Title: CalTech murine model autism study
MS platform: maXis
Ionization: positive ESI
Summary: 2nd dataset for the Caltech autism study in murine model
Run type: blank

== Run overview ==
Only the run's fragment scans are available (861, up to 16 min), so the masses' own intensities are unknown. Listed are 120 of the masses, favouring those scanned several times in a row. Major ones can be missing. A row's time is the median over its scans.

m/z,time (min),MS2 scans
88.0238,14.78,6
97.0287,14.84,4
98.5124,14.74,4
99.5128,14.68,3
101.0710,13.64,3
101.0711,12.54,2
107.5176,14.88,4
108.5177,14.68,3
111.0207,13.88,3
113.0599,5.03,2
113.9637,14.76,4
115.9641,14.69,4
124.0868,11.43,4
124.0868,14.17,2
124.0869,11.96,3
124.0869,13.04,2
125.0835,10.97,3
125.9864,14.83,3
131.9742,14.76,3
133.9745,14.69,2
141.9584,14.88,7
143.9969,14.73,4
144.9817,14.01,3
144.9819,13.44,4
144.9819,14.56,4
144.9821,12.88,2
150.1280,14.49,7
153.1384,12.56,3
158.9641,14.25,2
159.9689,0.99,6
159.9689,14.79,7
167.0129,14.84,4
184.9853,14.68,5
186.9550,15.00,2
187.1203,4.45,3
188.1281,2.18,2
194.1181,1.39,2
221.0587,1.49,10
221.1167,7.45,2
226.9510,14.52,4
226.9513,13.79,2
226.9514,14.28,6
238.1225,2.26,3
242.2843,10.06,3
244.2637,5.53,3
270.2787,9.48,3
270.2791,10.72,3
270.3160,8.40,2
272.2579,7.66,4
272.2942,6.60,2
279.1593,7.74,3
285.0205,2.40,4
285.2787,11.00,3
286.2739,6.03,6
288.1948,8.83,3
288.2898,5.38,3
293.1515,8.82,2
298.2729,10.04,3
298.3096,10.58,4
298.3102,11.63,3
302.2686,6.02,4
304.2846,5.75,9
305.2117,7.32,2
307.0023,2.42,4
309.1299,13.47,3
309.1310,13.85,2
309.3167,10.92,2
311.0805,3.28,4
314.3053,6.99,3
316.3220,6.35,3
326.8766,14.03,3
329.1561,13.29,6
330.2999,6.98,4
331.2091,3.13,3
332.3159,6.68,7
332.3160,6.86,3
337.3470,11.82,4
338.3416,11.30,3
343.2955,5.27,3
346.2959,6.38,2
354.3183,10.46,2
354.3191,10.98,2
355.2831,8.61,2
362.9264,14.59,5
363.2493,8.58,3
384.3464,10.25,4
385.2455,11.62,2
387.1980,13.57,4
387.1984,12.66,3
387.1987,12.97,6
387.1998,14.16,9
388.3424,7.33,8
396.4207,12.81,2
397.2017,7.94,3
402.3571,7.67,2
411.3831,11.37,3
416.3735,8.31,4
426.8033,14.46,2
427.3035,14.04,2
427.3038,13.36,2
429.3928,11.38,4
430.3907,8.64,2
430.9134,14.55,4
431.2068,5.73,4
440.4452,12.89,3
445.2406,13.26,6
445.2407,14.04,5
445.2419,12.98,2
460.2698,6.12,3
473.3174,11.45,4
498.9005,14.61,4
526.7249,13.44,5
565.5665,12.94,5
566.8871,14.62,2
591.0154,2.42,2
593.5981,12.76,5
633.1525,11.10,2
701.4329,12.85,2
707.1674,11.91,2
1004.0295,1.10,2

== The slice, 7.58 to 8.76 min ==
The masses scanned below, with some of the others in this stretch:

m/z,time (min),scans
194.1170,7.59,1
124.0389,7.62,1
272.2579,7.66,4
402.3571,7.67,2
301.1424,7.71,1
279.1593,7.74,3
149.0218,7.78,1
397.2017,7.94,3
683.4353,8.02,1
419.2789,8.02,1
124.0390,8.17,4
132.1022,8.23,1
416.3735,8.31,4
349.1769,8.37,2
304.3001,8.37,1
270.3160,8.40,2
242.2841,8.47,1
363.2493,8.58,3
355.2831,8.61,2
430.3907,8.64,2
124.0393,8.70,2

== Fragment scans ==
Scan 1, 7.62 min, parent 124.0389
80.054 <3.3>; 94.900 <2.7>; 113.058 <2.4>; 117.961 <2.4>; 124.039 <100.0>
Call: Ion formula probably C6H6NO2+.

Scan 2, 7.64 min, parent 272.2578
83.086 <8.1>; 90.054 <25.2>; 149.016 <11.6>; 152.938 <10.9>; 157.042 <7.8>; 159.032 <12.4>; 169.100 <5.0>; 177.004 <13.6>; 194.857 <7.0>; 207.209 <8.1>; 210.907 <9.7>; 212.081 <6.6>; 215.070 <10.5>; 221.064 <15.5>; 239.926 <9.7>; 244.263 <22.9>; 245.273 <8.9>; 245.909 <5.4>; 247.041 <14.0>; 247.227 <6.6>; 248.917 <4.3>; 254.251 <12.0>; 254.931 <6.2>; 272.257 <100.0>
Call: Ion C16H34NO2+, likely [M+H]+ of C16H33NO2; structure open.

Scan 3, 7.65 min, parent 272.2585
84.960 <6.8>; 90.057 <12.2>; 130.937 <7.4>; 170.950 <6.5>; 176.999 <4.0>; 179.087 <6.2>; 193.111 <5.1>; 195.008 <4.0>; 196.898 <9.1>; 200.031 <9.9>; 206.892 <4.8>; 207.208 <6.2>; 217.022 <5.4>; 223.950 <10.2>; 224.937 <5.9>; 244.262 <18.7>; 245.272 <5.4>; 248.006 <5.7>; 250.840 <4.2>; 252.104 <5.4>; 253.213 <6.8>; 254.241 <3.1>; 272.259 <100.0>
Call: Ion formula probably C16H34NO2+.

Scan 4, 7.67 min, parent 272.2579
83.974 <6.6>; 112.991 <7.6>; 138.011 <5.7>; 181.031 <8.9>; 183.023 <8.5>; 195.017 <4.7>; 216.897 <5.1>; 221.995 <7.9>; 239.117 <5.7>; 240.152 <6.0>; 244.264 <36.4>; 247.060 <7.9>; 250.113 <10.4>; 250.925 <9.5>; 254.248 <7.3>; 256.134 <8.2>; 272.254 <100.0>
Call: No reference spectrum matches. Ranked ion formulas (unconfirmed): C16H34NO2+, score 0.27. Mass differences fit H2O to 254.248, CO to 244.264.

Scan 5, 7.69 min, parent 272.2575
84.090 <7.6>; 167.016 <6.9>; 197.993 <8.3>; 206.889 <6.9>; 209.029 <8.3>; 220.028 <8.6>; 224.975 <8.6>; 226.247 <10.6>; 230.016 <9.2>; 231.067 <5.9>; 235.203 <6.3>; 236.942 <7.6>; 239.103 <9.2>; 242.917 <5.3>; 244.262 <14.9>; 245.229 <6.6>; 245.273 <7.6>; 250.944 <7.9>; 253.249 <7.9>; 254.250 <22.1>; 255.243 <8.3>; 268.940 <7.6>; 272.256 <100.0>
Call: Composition C16H34NO2+; not identified further. This scan alone may not settle the call.

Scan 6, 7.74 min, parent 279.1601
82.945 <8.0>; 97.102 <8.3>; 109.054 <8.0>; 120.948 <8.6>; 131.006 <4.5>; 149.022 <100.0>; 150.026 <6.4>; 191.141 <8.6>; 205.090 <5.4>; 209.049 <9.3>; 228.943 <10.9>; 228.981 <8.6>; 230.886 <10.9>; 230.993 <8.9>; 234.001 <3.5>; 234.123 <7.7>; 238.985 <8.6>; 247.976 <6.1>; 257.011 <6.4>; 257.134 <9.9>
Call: Ion C16H23O4+, likely [M+H]+ of C16H22O4; structure open.
Peak assignments: 191.141 C13H19O+; 149.022 C8H5O3+; 97.102 C7H13+
Ranked candidates for C16H22O4 [M+H]+: 0.20 Dibutyl phthalate, CCCCOC(=O)c1ccccc1C(=O)OCCCC; 0.06 Butyl isobutyl phthalate, CCCCOC(=O)c1ccccc1C(=O)OCC(C)C; 0.74 none of these

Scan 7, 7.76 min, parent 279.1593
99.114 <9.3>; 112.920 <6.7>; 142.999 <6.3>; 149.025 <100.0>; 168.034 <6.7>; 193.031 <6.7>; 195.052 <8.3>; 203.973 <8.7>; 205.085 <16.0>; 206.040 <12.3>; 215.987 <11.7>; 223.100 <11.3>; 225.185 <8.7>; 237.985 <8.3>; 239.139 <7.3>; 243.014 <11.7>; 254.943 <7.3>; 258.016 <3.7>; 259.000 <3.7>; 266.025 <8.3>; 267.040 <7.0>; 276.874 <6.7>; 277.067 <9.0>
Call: Composition C16H23O4+; not identified further.

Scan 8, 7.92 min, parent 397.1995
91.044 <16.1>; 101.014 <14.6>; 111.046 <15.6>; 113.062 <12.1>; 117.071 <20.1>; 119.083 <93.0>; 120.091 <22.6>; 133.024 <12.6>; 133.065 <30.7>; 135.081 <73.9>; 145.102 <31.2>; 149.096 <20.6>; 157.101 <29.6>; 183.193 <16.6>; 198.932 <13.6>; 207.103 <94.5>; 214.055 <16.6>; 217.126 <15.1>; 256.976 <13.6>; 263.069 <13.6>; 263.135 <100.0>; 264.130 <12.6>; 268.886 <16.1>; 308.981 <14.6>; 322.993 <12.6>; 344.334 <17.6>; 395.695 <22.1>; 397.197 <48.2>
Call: Ion formula probably C24H29O5+. This scan alone may not settle the call. Some main peaks are unassigned, so the spectrum may be mixed.

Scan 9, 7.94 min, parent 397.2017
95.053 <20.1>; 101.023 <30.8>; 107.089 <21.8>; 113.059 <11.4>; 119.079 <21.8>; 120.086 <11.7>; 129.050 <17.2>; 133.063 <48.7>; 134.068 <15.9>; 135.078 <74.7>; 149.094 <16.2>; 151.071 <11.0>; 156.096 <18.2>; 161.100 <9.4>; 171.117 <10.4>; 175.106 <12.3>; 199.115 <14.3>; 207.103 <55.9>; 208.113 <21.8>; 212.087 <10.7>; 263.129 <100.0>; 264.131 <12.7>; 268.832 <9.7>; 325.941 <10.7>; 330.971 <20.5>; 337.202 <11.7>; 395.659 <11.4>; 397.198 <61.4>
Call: Ion formula probably C24H29O5+. This scan alone may not settle the call. Some main peaks are unassigned, so the spectrum may be mixed.

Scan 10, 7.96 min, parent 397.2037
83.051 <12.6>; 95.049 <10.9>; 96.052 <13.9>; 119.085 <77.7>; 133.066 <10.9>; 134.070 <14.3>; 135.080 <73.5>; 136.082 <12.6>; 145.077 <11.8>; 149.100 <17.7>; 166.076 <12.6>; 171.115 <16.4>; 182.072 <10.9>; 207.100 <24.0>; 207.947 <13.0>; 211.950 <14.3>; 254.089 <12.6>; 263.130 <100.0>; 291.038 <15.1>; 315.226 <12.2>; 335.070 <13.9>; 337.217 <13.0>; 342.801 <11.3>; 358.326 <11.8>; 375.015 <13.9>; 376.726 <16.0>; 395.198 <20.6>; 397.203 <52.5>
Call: Ion formula probably C24H29O5+. This scan alone may not settle the call.

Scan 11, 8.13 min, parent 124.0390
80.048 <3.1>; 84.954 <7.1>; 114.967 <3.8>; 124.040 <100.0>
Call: Ion formula probably C6H6NO2+. This scan alone may not settle the call.

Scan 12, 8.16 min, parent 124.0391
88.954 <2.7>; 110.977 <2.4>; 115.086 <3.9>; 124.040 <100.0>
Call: Ion formula probably C6H6NO2+.

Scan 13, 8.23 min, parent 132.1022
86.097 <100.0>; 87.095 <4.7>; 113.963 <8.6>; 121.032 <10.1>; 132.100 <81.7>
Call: Ion C6H14NO2+, likely [M+H]+ of C6H13NO2; structure open.
Peak assignments: 132.100 C6H14NO2+ (precursor); 86.097 C5H12N+
Ranked candidates for C6H13NO2 [M+H]+: 0.32 Leucine, CC(C)CC(N)C(=O)O; 0.06 Isoleucine, CCC(C)C(N)C(=O)O; 0.62 none of these

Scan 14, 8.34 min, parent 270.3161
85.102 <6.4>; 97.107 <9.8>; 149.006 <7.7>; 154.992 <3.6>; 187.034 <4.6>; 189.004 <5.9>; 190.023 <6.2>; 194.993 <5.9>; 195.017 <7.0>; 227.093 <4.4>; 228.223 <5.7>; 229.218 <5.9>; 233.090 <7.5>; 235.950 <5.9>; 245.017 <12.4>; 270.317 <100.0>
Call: Composition C18H40N+; not identified further. This scan alone may not settle the call.

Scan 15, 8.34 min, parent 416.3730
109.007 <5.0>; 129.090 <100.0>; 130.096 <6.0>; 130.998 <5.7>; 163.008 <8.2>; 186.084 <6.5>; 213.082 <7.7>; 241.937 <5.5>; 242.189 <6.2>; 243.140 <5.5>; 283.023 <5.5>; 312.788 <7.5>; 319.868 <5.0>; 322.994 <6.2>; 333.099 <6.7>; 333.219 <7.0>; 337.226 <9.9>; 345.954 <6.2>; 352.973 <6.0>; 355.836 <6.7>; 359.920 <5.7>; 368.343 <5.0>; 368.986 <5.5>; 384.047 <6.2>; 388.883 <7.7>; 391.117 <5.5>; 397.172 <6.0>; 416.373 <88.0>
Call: Ion formula probably C24H50NO4+.
Peak assignments: 416.373 C24H50NO4+ (precursor); 129.090 C7H13O2+
Ranked candidates for C24H46O4 [M+NH4]+: 0.10 Dilauroyl peroxide, CCCCCCCCCCCC(=O)OOC(=O)CCCCCCCCCCC; 0.90 none of these

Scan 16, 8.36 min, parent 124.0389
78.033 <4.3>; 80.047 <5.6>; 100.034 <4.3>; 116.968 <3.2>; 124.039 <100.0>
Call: Composition C6H6NO2+; not identified further.

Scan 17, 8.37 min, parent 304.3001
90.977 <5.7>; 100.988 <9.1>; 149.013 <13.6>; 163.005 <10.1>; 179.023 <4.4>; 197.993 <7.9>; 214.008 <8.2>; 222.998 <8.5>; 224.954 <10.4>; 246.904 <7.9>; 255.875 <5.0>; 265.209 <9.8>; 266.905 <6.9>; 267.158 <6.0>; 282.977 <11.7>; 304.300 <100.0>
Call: Ion formula probably C21H38N+. This scan alone may not settle the call.

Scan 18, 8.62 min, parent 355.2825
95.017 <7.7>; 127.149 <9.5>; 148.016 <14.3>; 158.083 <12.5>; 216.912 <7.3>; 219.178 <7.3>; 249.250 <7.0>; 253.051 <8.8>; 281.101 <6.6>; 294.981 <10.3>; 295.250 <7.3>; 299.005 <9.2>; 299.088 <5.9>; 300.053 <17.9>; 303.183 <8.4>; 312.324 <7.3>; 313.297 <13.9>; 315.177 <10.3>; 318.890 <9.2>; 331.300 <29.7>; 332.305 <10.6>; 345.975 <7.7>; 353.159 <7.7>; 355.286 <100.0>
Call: Composition C21H39O4+; not identified further. This scan alone may not settle the call.

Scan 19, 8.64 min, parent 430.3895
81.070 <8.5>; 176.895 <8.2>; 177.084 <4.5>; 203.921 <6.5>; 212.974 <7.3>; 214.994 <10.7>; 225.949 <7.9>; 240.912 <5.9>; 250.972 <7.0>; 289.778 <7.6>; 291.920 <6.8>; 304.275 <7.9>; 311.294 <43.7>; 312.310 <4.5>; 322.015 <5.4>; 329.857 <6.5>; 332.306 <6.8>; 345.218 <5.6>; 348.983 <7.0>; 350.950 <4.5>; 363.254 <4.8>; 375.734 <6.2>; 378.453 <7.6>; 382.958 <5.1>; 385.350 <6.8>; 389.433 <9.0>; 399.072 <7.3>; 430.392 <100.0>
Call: Ion formula probably C25H52NO4+.

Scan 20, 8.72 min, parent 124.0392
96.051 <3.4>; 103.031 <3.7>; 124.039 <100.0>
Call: Ion formula probably C6H6NO2+. This scan alone may not settle the call.

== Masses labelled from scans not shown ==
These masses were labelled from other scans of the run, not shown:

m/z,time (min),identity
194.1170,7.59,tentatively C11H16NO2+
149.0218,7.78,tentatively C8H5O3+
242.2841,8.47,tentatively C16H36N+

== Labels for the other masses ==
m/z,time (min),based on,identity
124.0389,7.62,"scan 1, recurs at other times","tentatively C6H6NO2+ (perhaps background, or a peak's tail)"
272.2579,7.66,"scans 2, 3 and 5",probably C16H33NO2 [M+H]+
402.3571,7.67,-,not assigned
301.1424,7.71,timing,probably [M+Na]+ of the molecule that gives 279.1593 (C16H22O4)
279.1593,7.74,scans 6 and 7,probably C16H22O4 [M+H]+
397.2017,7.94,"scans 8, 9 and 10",tentatively C24H29O5+ (the spectrum may be mixed)
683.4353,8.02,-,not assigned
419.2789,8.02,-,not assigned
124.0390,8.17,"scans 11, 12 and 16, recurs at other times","tentatively C6H6NO2+ (perhaps background, or a peak's tail)"
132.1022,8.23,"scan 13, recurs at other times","probably C6H13NO2 [M+H]+ (perhaps background, or a peak's tail)"
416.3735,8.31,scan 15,tentatively C24H50NO4+
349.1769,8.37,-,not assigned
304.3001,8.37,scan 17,tentatively C21H38N+
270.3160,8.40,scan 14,probably C18H40N+
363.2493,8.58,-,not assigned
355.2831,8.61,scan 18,probably C21H39O4+
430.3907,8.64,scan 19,tentatively C25H52NO4+
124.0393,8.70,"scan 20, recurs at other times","tentatively C6H6NO2+ (perhaps background, or a peak's tail)"

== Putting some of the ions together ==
- At 7.74 min, 2 masses probably come from one molecule, C16H22O4: 279.1593 [M+H]+ and 301.1424 [M+Na]+.